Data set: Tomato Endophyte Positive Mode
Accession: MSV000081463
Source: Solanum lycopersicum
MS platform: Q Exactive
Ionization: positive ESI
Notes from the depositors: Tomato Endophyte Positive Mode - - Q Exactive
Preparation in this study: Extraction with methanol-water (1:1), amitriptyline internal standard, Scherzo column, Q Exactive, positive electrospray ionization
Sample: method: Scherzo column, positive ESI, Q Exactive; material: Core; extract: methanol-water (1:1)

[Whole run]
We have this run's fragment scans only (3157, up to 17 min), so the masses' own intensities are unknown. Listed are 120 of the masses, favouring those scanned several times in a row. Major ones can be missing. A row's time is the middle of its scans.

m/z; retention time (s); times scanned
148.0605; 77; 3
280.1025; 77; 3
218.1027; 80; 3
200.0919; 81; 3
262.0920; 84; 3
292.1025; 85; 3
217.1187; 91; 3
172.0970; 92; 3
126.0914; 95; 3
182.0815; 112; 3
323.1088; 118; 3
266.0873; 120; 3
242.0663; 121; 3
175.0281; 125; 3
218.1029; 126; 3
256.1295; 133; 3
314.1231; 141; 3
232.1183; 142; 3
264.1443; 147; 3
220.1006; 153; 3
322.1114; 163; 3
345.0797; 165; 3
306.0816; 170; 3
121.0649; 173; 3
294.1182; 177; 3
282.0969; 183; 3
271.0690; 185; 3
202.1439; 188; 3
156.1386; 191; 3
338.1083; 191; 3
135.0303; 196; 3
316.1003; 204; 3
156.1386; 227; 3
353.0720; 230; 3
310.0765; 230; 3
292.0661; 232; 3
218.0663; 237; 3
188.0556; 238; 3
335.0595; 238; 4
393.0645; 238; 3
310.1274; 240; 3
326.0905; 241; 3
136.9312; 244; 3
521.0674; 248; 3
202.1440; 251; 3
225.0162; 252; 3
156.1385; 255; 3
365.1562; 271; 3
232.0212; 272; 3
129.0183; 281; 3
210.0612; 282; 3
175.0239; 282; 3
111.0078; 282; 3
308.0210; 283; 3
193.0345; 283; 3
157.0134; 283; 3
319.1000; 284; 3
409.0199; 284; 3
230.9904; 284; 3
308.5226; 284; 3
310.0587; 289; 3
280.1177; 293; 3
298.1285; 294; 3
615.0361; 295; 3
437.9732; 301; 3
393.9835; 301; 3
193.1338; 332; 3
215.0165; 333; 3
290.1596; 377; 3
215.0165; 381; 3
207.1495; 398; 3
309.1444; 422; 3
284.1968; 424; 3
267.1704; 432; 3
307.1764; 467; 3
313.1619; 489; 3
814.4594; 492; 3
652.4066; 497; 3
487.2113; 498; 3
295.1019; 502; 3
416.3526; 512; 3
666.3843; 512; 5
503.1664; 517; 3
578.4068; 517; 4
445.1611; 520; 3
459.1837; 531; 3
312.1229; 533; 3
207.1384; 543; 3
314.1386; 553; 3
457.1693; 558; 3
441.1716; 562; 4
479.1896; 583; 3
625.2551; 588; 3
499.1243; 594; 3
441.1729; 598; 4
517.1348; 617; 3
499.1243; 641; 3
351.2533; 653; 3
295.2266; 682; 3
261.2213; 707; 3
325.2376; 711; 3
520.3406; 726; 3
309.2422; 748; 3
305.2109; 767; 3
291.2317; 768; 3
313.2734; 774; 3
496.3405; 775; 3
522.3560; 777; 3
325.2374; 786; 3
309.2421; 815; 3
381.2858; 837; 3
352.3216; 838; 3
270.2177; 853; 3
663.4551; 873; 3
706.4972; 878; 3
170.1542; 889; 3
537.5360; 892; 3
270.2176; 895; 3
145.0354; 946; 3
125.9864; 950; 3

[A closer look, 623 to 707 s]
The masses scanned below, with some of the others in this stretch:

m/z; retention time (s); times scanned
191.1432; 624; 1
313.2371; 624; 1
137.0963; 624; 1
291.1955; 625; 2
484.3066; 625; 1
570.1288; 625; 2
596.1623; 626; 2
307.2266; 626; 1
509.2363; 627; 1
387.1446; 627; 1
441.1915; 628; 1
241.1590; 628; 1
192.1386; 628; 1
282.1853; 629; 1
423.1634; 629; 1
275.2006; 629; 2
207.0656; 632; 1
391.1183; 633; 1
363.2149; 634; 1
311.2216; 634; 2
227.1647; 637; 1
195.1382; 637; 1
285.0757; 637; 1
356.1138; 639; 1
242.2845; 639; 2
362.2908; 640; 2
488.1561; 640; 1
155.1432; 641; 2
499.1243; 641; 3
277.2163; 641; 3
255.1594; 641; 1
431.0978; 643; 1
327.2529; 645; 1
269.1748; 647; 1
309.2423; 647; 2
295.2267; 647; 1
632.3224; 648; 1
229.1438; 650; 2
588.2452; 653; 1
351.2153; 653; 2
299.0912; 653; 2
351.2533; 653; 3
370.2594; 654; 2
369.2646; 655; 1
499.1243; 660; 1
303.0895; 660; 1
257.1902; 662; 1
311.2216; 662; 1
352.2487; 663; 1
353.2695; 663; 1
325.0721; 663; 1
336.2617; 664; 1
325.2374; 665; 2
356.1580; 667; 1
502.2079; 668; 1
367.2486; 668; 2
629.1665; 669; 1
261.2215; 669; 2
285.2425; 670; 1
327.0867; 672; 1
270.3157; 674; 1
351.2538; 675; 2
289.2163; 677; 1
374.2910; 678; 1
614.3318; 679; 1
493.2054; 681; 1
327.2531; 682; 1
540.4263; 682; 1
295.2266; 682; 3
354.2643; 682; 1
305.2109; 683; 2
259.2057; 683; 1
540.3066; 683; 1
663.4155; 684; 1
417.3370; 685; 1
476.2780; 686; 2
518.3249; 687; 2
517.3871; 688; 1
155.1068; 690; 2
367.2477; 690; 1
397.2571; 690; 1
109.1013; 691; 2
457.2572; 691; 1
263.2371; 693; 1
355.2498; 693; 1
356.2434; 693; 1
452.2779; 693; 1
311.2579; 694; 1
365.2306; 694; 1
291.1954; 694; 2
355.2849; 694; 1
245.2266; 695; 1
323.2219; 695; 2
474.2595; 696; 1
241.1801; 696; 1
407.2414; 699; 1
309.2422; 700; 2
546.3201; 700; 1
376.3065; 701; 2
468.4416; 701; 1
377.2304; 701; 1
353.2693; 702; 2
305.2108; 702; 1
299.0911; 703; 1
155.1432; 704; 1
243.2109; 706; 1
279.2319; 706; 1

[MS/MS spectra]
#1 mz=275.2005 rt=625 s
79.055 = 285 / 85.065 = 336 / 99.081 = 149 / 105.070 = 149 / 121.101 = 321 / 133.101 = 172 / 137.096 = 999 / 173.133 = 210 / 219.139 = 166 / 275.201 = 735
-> Composition C18H27O2+; not identified further. Estimated probability 1.00.
Fragment ions: 79.055: C6H7+ (loss of C12H20O2); 85.065: C5H9O+ (loss of C13H18O); 99.081: C6H11O+ (loss of C12H16O); 105.070: C8H9+ (loss of C10H18O2); 121.101: C9H13+ (loss of C9H14O2); 133.101: C10H13+ (loss of C8H14O2); 137.096: C9H13O+ (loss of C9H14O); 173.133: C13H17+ (loss of C5H10O2); 219.139: C14H19O2+ (loss of C4H8); 275.201: C18H27O2+ (precursor)

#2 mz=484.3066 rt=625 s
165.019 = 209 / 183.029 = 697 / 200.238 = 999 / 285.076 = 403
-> Formula only (level 4): C29H41NO5, [M+H]+.
Fragment ions: 165.019: C8H5O4+; 183.029: C8H7O5+; 200.238: C13H30N+; 285.076: C16H13O5+ (loss of C13H29N)

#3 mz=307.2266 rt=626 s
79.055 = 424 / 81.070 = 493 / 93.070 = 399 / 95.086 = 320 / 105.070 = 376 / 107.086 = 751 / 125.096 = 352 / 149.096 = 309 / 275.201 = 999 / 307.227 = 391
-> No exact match. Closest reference: FA 18:2;O3 ([M+H-2H2O]+ 293.2111), shifted by +14.0157 (+CH2). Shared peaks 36, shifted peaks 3. Ion formula C19H31O3+. Reads as one more CH2 (methylated form or homolog).
Fragment ions: 79.055: C6H7+; 81.070: C6H9+; 93.070: C7H9+; 95.086: C7H11+; 105.070: C8H9+; 107.086: C8H11+; 125.096: C8H13O+ (loss of C11H18O2); 149.096: C10H13O+ (loss of C9H18O2); 275.201: C18H27O2+ (loss of CH4O); 307.227: C19H31O3+ (precursor)

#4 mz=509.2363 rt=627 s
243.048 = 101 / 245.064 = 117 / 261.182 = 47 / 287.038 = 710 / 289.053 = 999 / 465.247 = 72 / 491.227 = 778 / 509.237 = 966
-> Ion C24H38NaO10+, likely [M+Na]+ of C24H38O10; structure open. Estimated probability 0.95.
Fragment ions: 243.048: C8H12NaO7+; 245.064: C8H14NaO7+; 261.182: C15H26NaO2+; 287.038: C9H12NaO9+; 289.053: C9H14NaO9+; 465.247: C23H38NaO8+ (loss of CO2); 491.227: C24H36NaO9+ (loss of H2O); 509.237: C24H38NaO10+ (precursor)

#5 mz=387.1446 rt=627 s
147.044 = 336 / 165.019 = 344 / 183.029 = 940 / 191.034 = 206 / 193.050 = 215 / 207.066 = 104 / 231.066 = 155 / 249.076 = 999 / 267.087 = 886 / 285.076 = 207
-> Composition C21H23O7+; not identified further. Estimated probability 0.96.
Fragment ions: 147.044: C9H7O2+; 165.019: C8H5O4+; 183.029: C8H7O5+; 191.034: C10H7O4+ (loss of C11H16O3); 193.050: C10H9O4+ (loss of C11H14O3); 207.066: C11H11O4+ (loss of C10H12O3); 231.066: C13H11O4+ (loss of C8H12O3); 249.076: C13H13O5+ (loss of C8H10O2); 267.087: C13H15O6+ (loss of C8H8O); 285.076: C16H13O5+ (loss of C5H10O2)

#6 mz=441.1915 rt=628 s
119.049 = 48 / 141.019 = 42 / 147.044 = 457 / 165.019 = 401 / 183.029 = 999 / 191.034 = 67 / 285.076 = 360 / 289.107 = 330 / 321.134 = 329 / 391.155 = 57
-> Ion C25H29O7+, likely [M+H]+ of C25H28O7; structure open. Estimated probability 0.91.
Fragment ions: 119.049: C8H7O+; 141.019: C6H5O4+; 147.044: C9H7O2+; 165.019: C8H5O4+; 183.029: C8H7O5+; 191.034: C10H7O4+; 285.076: C16H13O5+ (loss of C9H16O2); 289.107: C16H17O5+ (loss of C9H12O2); 321.134: C17H21O6+ (loss of C8H8O); 391.155: C24H23O5+

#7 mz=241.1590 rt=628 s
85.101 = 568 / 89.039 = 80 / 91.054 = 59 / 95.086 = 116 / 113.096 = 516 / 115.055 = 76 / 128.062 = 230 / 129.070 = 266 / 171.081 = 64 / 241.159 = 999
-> Composition C17H21O+; not identified further. Estimated probability 0.99.
Fragment ions: 85.101: C6H13+ (loss of C11H8O); 89.039: C7H5+ (loss of C10H16O); 91.054: C7H7+ (loss of C10H14O); 95.086: C7H11+ (loss of C10H10O); 113.096: C7H13O+ (loss of C10H8); 115.055: C9H7+ (loss of C8H14O); 128.062: C10H8+•; 129.070: C10H9+ (loss of C7H12O); 171.081: C12H11O+ (loss of C5H10); 241.159: C17H21O+ (precursor)

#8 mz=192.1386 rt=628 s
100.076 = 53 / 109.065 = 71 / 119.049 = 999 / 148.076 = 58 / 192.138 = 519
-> Neutral formula C12H17NO ([M+H]+); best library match DEET, SMILES CCN(CC)C(=O)c1cccc(C)c1.
Fragment ions: 100.076: C5H10NO+ (loss of C7H8); 109.065: C7H9O+ (loss of C5H9N); 119.049: C8H7O+ (loss of C4H11N); 192.138: C12H18NO+ (precursor)

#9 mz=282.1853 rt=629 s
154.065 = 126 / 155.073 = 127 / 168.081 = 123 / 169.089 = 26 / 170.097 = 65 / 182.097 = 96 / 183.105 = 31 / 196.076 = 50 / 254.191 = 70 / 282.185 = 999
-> Composition C19H24NO+; not identified further. Estimated probability 0.99.
Fragment ions: 154.065: C11H8N+ (loss of C8H16O); 155.073: C11H9N+•; 168.081: C12H10N+ (loss of C7H14O); 169.089: C12H11N+•; 170.097: C12H12N+ (loss of C7H12O); 182.097: C13H12N+ (loss of C6H12O); 183.105: C13H13N+•; 196.076: C13H10NO+ (loss of C6H14); 254.191: C18H24N+ (loss of CO); 282.185: C19H24NO+ (precursor)

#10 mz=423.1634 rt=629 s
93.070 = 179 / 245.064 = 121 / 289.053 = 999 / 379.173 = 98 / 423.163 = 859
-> Ion C19H28NaO9+, likely [M+Na]+ of C19H28O9; structure open. Estimated probability 0.97. Likely class: Prenol lipids.
Fragment ions: 93.070: C7H9+; 245.064: C8H14NaO7+ (loss of C11H14O2); 289.053: C9H14NaO9+ (loss of C10H14); 379.173: C18H28NaO7+ (loss of CO2); 423.163: C19H28NaO9+ (precursor)

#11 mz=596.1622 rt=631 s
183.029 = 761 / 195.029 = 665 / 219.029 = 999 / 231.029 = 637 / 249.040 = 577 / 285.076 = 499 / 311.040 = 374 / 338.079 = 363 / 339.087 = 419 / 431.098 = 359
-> Best ion formula, uncertain: C26H30NO15+. Estimated probability 0.70.
Fragment ions: 183.029: C8H7O5+; 195.029: C9H7O5+; 219.029: C11H7O5+; 231.029: C12H7O5+; 249.040: C12H9O6+; 285.076: C16H13O5+; 311.040: C13H11O9+; 338.079: C19H14O6+•; 339.087: C19H15O6+; 431.098: C21H19O10+ (loss of C5H11NO5)

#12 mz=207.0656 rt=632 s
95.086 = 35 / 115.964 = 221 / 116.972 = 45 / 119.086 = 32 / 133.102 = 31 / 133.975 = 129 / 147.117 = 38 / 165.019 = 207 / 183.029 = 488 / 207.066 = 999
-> Best ion formula, uncertain: C11H11O4+.

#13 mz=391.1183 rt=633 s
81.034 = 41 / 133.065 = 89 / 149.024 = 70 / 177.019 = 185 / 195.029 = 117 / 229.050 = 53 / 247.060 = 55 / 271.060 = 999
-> Best ion formula, uncertain: C23H19O6+. Estimated probability 0.75.
Fragment ions: 81.034: C5H5O+; 133.065: C9H9O+; 149.024: C8H5O3+; 177.019: C9H5O4+; 195.029: C9H7O5+ (loss of C14H12O); 229.050: C13H9O4+ (loss of C10H10O2); 247.060: C13H11O5+ (loss of C10H8O); 271.060: C15H11O5+ (loss of C8H8O)

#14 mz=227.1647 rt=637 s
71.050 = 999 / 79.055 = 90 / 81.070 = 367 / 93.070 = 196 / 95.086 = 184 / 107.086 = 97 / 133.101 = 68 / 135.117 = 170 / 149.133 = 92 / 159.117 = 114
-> Composition C13H23O3+; not identified further. Estimated probability 1.00.
Fragment ions: 71.050: C4H7O+ (loss of C9H16O2); 79.055: C6H7+ (loss of C7H16O3); 81.070: C6H9+ (loss of C7H14O3); 93.070: C7H9+ (loss of C6H14O3); 95.086: C7H11+ (loss of C6H12O3); 107.086: C8H11+ (loss of C5H12O3); 133.101: C10H13+; 135.117: C10H15+ (loss of C3H8O3); 149.133: C11H17+ (loss of C2H6O3); 159.117: C12H15+

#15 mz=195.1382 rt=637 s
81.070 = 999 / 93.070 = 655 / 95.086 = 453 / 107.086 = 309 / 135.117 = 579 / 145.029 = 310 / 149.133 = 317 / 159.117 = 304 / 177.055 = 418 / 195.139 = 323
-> Composition C12H19O2+; not identified further. Estimated probability 1.00.
Fragment ions: 81.070: C6H9+ (loss of C6H10O2); 93.070: C7H9+ (loss of C5H10O2); 95.086: C7H11+ (loss of C5H8O2); 107.086: C8H11+ (loss of C4H8O2); 135.117: C10H15+ (loss of C2H4O2); 149.133: C11H17+ (loss of CH2O2); 159.117: C12H15+ (loss of 2 H2O); 195.139: C12H19O2+ (precursor)

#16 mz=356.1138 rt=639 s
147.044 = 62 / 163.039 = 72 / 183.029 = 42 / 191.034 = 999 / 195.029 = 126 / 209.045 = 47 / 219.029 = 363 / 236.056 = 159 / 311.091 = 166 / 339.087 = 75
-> Composition C19H18NO6+; not identified further. Estimated probability 0.98.
Fragment ions: 147.044: C9H7O2+; 163.039: C9H7O3+ (loss of C10H11NO3); 183.029: C8H7O5+ (loss of C11H11NO); 191.034: C10H7O4+ (loss of C9H11NO2); 195.029: C9H7O5+ (loss of C10H11NO); 209.045: C10H9O5+ (loss of C9H9NO); 219.029: C11H7O5+ (loss of C8H11NO); 236.056: C11H10NO5+ (loss of C8H8O); 311.091: C18H15O5+ (loss of CH3NO); 339.087: C19H15O6+ (loss of NH3)

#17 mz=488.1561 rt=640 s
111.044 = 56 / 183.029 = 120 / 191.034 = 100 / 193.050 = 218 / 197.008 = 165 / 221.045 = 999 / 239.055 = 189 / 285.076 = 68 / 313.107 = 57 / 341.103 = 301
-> Best ion formula, uncertain: C24H26NO10+. Estimated probability 0.70.
Fragment ions: 111.044: C6H7O2+; 183.029: C8H7O5+; 191.034: C10H7O4+; 193.050: C10H9O4+; 197.008: C8H5O6+; 221.045: C11H9O5+; 239.055: C11H11O6+; 285.076: C16H13O5+; 313.107: C18H17O5+ (loss of C6H9NO5); 341.103: C19H17O6+ (loss of C5H9NO4)

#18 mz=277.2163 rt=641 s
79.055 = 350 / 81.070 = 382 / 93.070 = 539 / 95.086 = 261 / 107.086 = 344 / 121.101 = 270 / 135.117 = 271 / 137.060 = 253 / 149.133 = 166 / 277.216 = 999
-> Composition C18H29O2+; not identified further. Estimated probability 1.00.
Fragment ions: 79.055: C6H7+ (loss of C12H22O2); 81.070: C6H9+ (loss of C12H20O2); 93.070: C7H9+ (loss of C11H20O2); 95.086: C7H11+ (loss of C11H18O2); 107.086: C8H11+ (loss of C10H18O2); 121.101: C9H13+ (loss of C9H16O2); 135.117: C10H15+ (loss of C8H14O2); 137.060: C8H9O2+ (loss of C10H20); 149.133: C11H17+ (loss of C7H12O2); 277.216: C18H29O2+ (precursor)

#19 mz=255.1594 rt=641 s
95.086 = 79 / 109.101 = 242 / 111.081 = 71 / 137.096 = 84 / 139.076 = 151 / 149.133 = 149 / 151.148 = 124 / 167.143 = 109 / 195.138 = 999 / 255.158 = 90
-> Composition C14H23O4+; not identified further. Estimated probability 0.99.
Fragment ions: 95.086: C7H11+ (loss of C7H12O4); 109.101: C8H13+ (loss of C6H10O4); 111.081: C7H11O+ (loss of C7H12O3); 137.096: C9H13O+ (loss of C5H10O3); 139.076: C8H11O2+ (loss of C6H12O2); 149.133: C11H17+ (loss of C3H6O4); 151.148: C11H19+ (loss of C3H4O4); 167.143: C11H19O+ (loss of C3H4O3); 195.138: C12H19O2+ (loss of C2H4O2); 255.158: C14H23O4+ (precursor)

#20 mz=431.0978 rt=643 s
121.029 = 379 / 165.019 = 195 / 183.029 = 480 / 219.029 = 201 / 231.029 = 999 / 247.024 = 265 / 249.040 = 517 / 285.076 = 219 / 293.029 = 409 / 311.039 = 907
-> Composition C21H19O10+; not identified further. Estimated probability 0.99.
Fragment ions: 121.029: C7H5O2+; 165.019: C8H5O4+; 183.029: C8H7O5+; 219.029: C11H7O5+; 231.029: C12H7O5+; 247.024: C12H7O6+ (loss of C9H12O4); 249.040: C12H9O6+ (loss of C9H10O4); 285.076: C16H13O5+ (loss of C5H6O5); 293.029: C13H9O8+ (loss of C8H10O2); 311.039: C13H11O9+ (loss of C8H8O)

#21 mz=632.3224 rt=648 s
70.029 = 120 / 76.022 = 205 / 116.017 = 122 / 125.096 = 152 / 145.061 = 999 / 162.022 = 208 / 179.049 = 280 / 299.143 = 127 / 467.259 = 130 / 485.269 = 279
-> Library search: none. Formula: undetermined. Fragments with one fitting formula: 145.061 C5H9N2O3+, 125.096 C8H13O+, 70.029 C3H4NO+.

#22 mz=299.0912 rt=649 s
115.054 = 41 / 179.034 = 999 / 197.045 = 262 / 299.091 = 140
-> Best ion formula, uncertain: C17H15O5+. Estimated probability 0.51.
Fragment ions: 115.054: C9H7+ (loss of C8H8O5); 179.034: C9H7O4+ (loss of C8H8O); 197.045: C9H9O5+ (loss of C8H6); 299.091: C17H15O5+ (precursor)

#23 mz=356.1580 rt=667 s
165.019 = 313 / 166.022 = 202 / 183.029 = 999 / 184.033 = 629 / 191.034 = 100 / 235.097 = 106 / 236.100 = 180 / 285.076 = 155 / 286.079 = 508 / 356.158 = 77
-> [M+H]+ of C21H22O5; a weak lead is CC(C)=CCCc1c(O)cc(O)c2c1OC(c1ccc(O)cc1)CC2=O or something close to it. What was isolated is the M+1 isotope of that ion. Estimated probability 0.51.

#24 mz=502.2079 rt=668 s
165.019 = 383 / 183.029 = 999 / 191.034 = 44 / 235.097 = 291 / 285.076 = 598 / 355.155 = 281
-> Best ion formula, uncertain: C26H32NO9+. Estimated probability 0.55.
Fragment ions: 165.019: C8H5O4+; 183.029: C8H7O5+; 191.034: C10H7O4+; 235.097: C13H15O4+; 285.076: C16H13O5+; 355.155: C21H23O5+ (loss of C5H9NO4)

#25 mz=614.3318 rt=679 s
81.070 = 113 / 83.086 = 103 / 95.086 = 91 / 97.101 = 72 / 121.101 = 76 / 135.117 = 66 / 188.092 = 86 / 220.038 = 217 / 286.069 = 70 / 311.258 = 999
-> Composition C27H53NO12P+; not identified further. Estimated probability 0.97. Likely class: Glycerophospholipids.
Fragment ions: 81.070: C6H9+; 83.086: C6H11+; 95.086: C7H11+; 97.101: C7H13+; 121.101: C9H13+; 135.117: C10H15+; 188.092: C8H14NO4+; 220.038: C7H11NO5P+; 286.069: C8H17NO8P+; 311.258: C19H35O3+

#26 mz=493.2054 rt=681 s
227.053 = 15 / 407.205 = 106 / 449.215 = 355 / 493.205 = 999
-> Ion C23H34NaO10+, likely [M+Na]+ of C23H34O10; structure open. Estimated probability 0.97.
Fragment ions: 227.053: C8H12NaO6+; 407.205: C20H32NaO7+ (loss of C3H2O3); 449.215: C22H34NaO8+ (loss of CO2); 493.205: C23H34NaO10+ (precursor)

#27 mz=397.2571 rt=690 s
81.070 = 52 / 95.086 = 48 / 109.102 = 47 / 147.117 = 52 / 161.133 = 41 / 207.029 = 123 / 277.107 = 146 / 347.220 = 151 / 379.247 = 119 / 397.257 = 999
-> Best ion formula, uncertain: C22H37O6+. This scan alone may not settle the call.

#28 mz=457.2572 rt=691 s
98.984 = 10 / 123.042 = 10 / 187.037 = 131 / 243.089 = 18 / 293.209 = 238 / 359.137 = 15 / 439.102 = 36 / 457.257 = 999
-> Best ion formula, uncertain: C25H38NaO6+. Estimated probability 0.84.
Candidates for C25H38O6 [M+Na]+, with the chance of each: CCCCCCCCCCOC(=O)CC1CC(O)CC2(CCC3(C=CC(=O)C=C3)O2)O1 0.11; none of these 0.89
Fragment ions: 123.042: C5H8NaO2+; 187.037: C9H8NaO3+; 293.209: C16H30NaO3+ (loss of C9H8O3); 457.257: C25H38NaO6+ (precursor)

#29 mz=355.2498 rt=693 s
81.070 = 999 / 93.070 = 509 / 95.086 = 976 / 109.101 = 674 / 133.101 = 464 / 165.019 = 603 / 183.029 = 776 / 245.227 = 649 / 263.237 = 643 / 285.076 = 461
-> Ion C20H35O5+, likely [M+H]+ of C20H34O5; structure open. Estimated probability 0.81.
Fragment ions: 81.070: C6H9+; 93.070: C7H9+; 95.086: C7H11+; 109.101: C8H13+; 133.101: C10H13+; 245.227: C18H29+ (loss of C2H6O5); 263.237: C18H31O+ (loss of C2H4O4)

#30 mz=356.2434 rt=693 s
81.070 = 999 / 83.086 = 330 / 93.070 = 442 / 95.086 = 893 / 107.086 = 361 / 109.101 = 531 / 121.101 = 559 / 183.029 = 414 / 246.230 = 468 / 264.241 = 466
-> Best ion formula, uncertain: C19H34NO5+. Estimated probability 0.81.
Fragment ions: 81.070: C6H9+; 83.086: C6H11+; 93.070: C7H9+; 95.086: C7H11+; 107.086: C8H11+; 109.101: C8H13+; 121.101: C9H13+; 183.029: C8H7O5+

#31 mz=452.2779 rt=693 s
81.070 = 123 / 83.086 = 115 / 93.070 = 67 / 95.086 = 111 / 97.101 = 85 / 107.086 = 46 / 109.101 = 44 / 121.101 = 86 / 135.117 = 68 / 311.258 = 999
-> Fragments are those of a lysophosphatidylethanolamine. Mass fits LPE 16:1, C21H42NO7P, as [M+H]+.
Fragment ions: 81.070: C6H9+; 83.086: C6H11+; 93.070: C7H9+; 95.086: C7H11+; 97.101: C7H13+; 107.086: C8H11+; 109.101: C8H13+; 121.101: C9H13+; 135.117: C10H15+; 311.258: C19H35O3+ (loss of C2H8NO4P)

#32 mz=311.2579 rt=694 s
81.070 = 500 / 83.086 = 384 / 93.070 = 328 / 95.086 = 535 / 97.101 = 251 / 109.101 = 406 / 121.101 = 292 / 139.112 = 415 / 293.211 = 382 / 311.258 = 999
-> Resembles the [M+H]+ spectrum of FA 18:1 (m/z 283.2632); the precursor differs by +CO. 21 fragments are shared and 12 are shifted. That gives C19H34O3 ([M+H]+). The link is tentative.
Fragment ions: 81.070: C6H9+; 83.086: C6H11+; 93.070: C7H9+; 95.086: C7H11+; 97.101: C7H13+; 109.101: C8H13+; 121.101: C9H13+ (loss of C10H22O3); 139.112: C9H15O+ (loss of C10H20O2); 311.258: C19H35O3+ (precursor)

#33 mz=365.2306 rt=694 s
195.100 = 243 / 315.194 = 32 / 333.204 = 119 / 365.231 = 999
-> Best ion formula, uncertain: C19H34NaO5+. Estimated probability 0.76.
Fragment ions: 195.100: C9H16NaO3+ (loss of C10H18O2); 333.204: C18H30NaO4+ (loss of CH4O); 365.231: C19H34NaO5+ (precursor)

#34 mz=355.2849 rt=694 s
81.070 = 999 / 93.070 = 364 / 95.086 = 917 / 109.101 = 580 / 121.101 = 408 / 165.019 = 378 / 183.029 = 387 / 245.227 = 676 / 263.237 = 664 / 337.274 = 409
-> Ion C21H39O4+, likely [M+H]+ of C21H38O4; structure open. Estimated probability 0.94.
Fragment ions: 81.070: C6H9+; 93.070: C7H9+; 95.086: C7H11+; 109.101: C8H13+; 121.101: C9H13+; 245.227: C18H29+; 263.237: C18H31O+ (loss of C3H8O3); 337.274: C21H37O3+ (loss of H2O)

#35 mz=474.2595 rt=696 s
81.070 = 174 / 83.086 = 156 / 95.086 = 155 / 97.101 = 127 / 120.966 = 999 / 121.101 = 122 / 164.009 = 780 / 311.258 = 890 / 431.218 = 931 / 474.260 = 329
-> Elutes with scan 31, and together they fit one molecule, C21H42NO7P, as [M+H]+ there and [M+Na]+ here. That would make the ion C21H42NNaO7P+.
Fragment ions: 81.070: C6H9+; 83.086: C6H11+; 95.086: C7H11+; 97.101: C7H13+; 121.101: C9H13+; 164.009: C2H8NNaO4P+; 311.258: C19H35O3+ (loss of C2H7NNaO4P); 431.218: C19H37NaO7P+ (loss of C2H5N); 474.260: C21H42NNaO7P+ (precursor)

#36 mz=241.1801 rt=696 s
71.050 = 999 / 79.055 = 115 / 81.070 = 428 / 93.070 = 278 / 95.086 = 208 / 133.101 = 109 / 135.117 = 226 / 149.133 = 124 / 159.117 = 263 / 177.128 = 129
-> Ion C14H25O3+, likely [M+H]+ of C14H24O3; structure open. Estimated probability 0.87.
Candidates for C14H24O3 [M+H]+, with the chance of each: methyl 12-methoxydodeca-9,11-dienoate, COC=CC=CCCCCCCCC(=O)OC 0.21; none of these 0.79
Fragment ions: 71.050: C4H7O+ (loss of C10H18O2); 79.055: C6H7+ (loss of C8H18O3); 81.070: C6H9+ (loss of C8H16O3); 93.070: C7H9+ (loss of C7H16O3); 95.086: C7H11+ (loss of C7H14O3); 135.117: C10H15+ (loss of C4H10O3); 149.133: C11H17+ (loss of C3H8O3); 159.117: C12H15+; 177.128: C12H17O+

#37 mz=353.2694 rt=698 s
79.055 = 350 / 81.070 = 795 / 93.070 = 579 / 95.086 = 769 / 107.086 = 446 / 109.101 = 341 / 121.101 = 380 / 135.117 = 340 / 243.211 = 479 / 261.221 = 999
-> Tentatively the lipid MG 18:3 (C21H36O4, [M+H]+). Estimated probability 0.57.
Fragment ions: 79.055: C6H7+; 81.070: C6H9+; 93.070: C7H9+; 95.086: C7H11+; 107.086: C8H11+; 109.101: C8H13+; 121.101: C9H13+; 135.117: C10H15+; 243.211: C18H27+; 261.221: C18H29O+ (loss of C3H8O3)

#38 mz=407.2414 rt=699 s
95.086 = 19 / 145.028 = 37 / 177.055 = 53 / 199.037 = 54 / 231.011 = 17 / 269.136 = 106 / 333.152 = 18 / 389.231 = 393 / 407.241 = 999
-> Ion C21H36NaO6+, likely [M+Na]+ of C21H36O6; structure open. Estimated probability 0.94.
Fragment ions: 95.086: C7H11+; 145.028: C9H5O2+; 177.055: C10H9O3+; 269.136: C12H22NaO5+ (loss of C9H14O); 389.231: C21H34NaO5+ (loss of H2O); 407.241: C21H36NaO6+ (precursor)

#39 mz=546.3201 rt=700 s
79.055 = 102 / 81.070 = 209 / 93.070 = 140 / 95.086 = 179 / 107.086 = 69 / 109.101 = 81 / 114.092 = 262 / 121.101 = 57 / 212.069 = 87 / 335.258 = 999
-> Ion C27H49NO8P+, likely [M+H]+ of C27H48NO8P; structure open. Estimated probability 0.79.
Fragment ions: 79.055: C6H7+; 81.070: C6H9+; 93.070: C7H9+; 95.086: C7H11+; 107.086: C8H11+; 109.101: C8H13+; 114.092: C6H12NO+; 121.101: C9H13+; 212.069: C6H15NO5P+; 335.258: C21H35O3+

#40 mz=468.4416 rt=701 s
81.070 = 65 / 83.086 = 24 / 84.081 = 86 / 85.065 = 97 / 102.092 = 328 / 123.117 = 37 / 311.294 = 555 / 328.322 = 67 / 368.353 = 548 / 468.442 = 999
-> Likely CCCCCCCCCCCCCCCCCC(=O)OCCN1C(C)(C)CC(O)CC1(C)C or a close isomer (C29H57NO3, [M+H]+). Estimated probability 0.71.
Fragment ions: 81.070: C6H9+; 83.086: C6H11+; 84.081: C5H10N+; 85.065: C5H9O+; 102.092: C5H12NO+; 123.117: C9H15+; 311.294: C20H39O2+ (loss of C9H19NO); 328.322: C20H42NO2+ (loss of C9H16O); 368.353: C23H46NO2+ (loss of C6H12O); 468.442: C29H58NO3+ (precursor)

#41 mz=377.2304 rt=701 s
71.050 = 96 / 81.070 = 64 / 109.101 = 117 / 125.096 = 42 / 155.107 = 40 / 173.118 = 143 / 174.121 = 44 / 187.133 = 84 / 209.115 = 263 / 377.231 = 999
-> Ion C20H34NaO5+, likely [M+Na]+ of C20H34O5; structure open. Another ion of the same compound would help confirm this. Estimated probability 0.71.
Fragment ions: 71.050: C4H7O+; 81.070: C6H9+; 109.101: C8H13+; 125.096: C8H13O+; 155.107: C9H15O2+; 173.118: C9H17O3+; 187.133: C10H19O3+ (loss of C10H15NaO2); 209.115: C10H18NaO3+ (loss of C10H16O2); 377.231: C20H34NaO5+ (precursor)

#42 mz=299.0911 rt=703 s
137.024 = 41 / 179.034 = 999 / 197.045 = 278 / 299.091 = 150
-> Best ion formula, uncertain: C17H15O5+. Estimated probability 0.51.
Fragment ions: 137.024: C7H5O3+ (loss of C10H10O2); 179.034: C9H7O4+ (loss of C8H8O); 197.045: C9H9O5+ (loss of C8H6); 299.091: C17H15O5+ (precursor)

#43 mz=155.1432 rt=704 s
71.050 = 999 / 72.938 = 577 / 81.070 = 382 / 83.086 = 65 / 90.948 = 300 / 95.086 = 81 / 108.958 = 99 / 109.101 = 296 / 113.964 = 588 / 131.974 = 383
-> Ion C10H19O+, likely [M+H]+ of C10H18O; structure open. Some main peaks are unassigned, so the spectrum may be mixed.

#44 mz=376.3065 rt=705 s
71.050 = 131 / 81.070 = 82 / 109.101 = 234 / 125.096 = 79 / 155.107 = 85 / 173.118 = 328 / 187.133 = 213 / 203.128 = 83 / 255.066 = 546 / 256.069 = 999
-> Ion C20H42NO5+, likely [M+NH4]+ of C20H38O5; structure open. Some main peaks are unassigned, so the spectrum may be mixed.

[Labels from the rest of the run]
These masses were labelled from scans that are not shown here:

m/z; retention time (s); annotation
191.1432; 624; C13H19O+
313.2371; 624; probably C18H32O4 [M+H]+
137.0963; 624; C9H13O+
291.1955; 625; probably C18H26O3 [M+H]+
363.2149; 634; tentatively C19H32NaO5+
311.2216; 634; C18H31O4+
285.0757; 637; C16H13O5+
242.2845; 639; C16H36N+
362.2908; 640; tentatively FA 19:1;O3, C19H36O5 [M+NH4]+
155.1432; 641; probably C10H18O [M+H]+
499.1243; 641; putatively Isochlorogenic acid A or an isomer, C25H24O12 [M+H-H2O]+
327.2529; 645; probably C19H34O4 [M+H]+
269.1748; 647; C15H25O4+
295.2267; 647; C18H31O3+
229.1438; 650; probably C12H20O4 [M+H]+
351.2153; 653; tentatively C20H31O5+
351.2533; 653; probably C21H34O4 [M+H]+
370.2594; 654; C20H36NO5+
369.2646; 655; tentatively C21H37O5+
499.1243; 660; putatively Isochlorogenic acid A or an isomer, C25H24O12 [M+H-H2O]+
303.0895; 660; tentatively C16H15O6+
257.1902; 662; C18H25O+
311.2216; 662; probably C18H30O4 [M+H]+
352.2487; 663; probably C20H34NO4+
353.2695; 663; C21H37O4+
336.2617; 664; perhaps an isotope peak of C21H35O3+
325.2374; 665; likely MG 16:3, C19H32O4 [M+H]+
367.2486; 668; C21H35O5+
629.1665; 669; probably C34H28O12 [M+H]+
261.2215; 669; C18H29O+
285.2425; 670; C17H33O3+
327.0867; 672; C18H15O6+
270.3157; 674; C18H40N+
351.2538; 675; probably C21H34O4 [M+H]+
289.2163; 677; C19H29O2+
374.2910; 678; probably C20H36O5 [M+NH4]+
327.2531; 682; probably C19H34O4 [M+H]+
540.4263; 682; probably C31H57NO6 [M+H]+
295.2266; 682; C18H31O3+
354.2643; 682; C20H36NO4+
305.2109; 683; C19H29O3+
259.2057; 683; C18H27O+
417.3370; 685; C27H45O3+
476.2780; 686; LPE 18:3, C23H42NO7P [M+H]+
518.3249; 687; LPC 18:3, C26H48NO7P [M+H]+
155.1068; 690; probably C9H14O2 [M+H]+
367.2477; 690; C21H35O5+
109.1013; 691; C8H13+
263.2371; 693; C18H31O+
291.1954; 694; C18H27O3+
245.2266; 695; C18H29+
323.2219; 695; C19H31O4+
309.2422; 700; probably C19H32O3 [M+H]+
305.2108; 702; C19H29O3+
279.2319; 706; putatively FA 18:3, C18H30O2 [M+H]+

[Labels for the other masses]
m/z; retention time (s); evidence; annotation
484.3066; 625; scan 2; probably C29H41NO5 [M+H]+
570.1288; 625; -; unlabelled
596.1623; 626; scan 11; tentatively C26H30NO15+
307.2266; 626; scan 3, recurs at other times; C19H31O3+ (perhaps background, or a peak's tail)
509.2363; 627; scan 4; probably C24H38O10 [M+Na]+
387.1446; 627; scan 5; C21H23O7+
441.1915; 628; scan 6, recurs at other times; probably C25H28O7 [M+H]+ (perhaps background, or a peak's tail)
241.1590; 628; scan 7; C17H21O+
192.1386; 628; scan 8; putatively DEET, C12H17NO [M+H]+
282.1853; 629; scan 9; C19H24NO+
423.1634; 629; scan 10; probably C19H28O9 [M+Na]+
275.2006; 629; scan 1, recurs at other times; C18H27O2+ (perhaps background, or a peak's tail)
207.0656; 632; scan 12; tentatively C11H11O4+
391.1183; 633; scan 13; tentatively C23H19O6+
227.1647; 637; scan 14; C13H23O3+
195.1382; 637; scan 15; C12H19O2+
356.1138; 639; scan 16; C19H18NO6+
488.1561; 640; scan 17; tentatively C24H26NO10+
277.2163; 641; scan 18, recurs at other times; C18H29O2+ (perhaps background, or a peak's tail)
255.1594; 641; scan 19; C14H23O4+
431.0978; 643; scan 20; C21H19O10+
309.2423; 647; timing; probably [M+H-H2O]+ of the molecule that gives 327.2529 (C19H34O4)
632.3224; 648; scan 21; unlabelled
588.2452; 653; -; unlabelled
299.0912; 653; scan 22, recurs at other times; tentatively C17H15O5+ (perhaps background, or a peak's tail)
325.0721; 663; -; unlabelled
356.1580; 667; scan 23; perhaps an isotope peak of C21H23O5+
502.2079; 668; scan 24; tentatively C26H32NO9+
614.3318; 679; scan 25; C27H53NO12P+
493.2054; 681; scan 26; probably C23H34O10 [M+Na]+
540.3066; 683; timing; probably [M+Na]+ of the molecule that gives 518.3249 (LPC 18:3)
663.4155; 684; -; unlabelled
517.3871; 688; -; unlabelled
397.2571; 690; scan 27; tentatively C22H37O6+
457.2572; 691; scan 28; tentatively C25H38NaO6+
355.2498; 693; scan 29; probably C20H34O5 [M+H]+
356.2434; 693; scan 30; tentatively C19H34NO5+
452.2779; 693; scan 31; LPE 16:1, C21H42NO7P [M+H]+
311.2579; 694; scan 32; probably C19H34O3 [M+H]+
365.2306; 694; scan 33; tentatively C19H34NaO5+
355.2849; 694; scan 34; probably C21H38O4 [M+H]+
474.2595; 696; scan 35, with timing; probably [M+Na]+ of the molecule that gives 452.2779 (LPE 16:1)
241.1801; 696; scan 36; probably C14H24O3 [M+H]+
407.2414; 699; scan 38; probably C21H36O6 [M+Na]+
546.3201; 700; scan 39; probably C27H48NO8P [M+H]+
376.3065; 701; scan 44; probably C20H38O5 [M+NH4]+ (the spectrum may be mixed)
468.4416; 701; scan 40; likely CCCCCCCCCCCCCCCCCC(=O)OCCN1C(C)(C)CC(O)CC1(C)C or an isomer, C29H57NO3 [M+H]+, usually a lab contaminant
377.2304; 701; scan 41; probably C20H34O5 [M+Na]+
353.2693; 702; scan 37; tentatively MG 18:3, C21H36O4 [M+H]+
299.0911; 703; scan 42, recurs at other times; tentatively C17H15O5+ (perhaps background, or a peak's tail)
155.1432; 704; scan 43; probably C10H18O [M+H]+ (the spectrum may be mixed)
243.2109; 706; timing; probably [M+H-2H2O]+ of the molecule that gives 279.2319 (putatively FA 18:3)

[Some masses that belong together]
- At 645 s, 2 masses probably come from one molecule, C19H34O4: 327.2529 [M+H]+ and 309.2423 [M+H-H2O]+.
- At 687 s, 2 masses probably come from one molecule, LPC 18:3 (C26H48NO7P): 518.3249 [M+H]+ and 540.3066 [M+Na]+.
- At 693 s, 2 masses probably come from one molecule, LPE 16:1 (C21H42NO7P): 452.2779 [M+H]+ and 474.2595 [M+Na]+.
- At 706 s, 2 masses probably come from one molecule, putatively FA 18:3 (C18H30O2): 279.2319 [M+H]+ and 243.2109 [M+H-2H2O]+.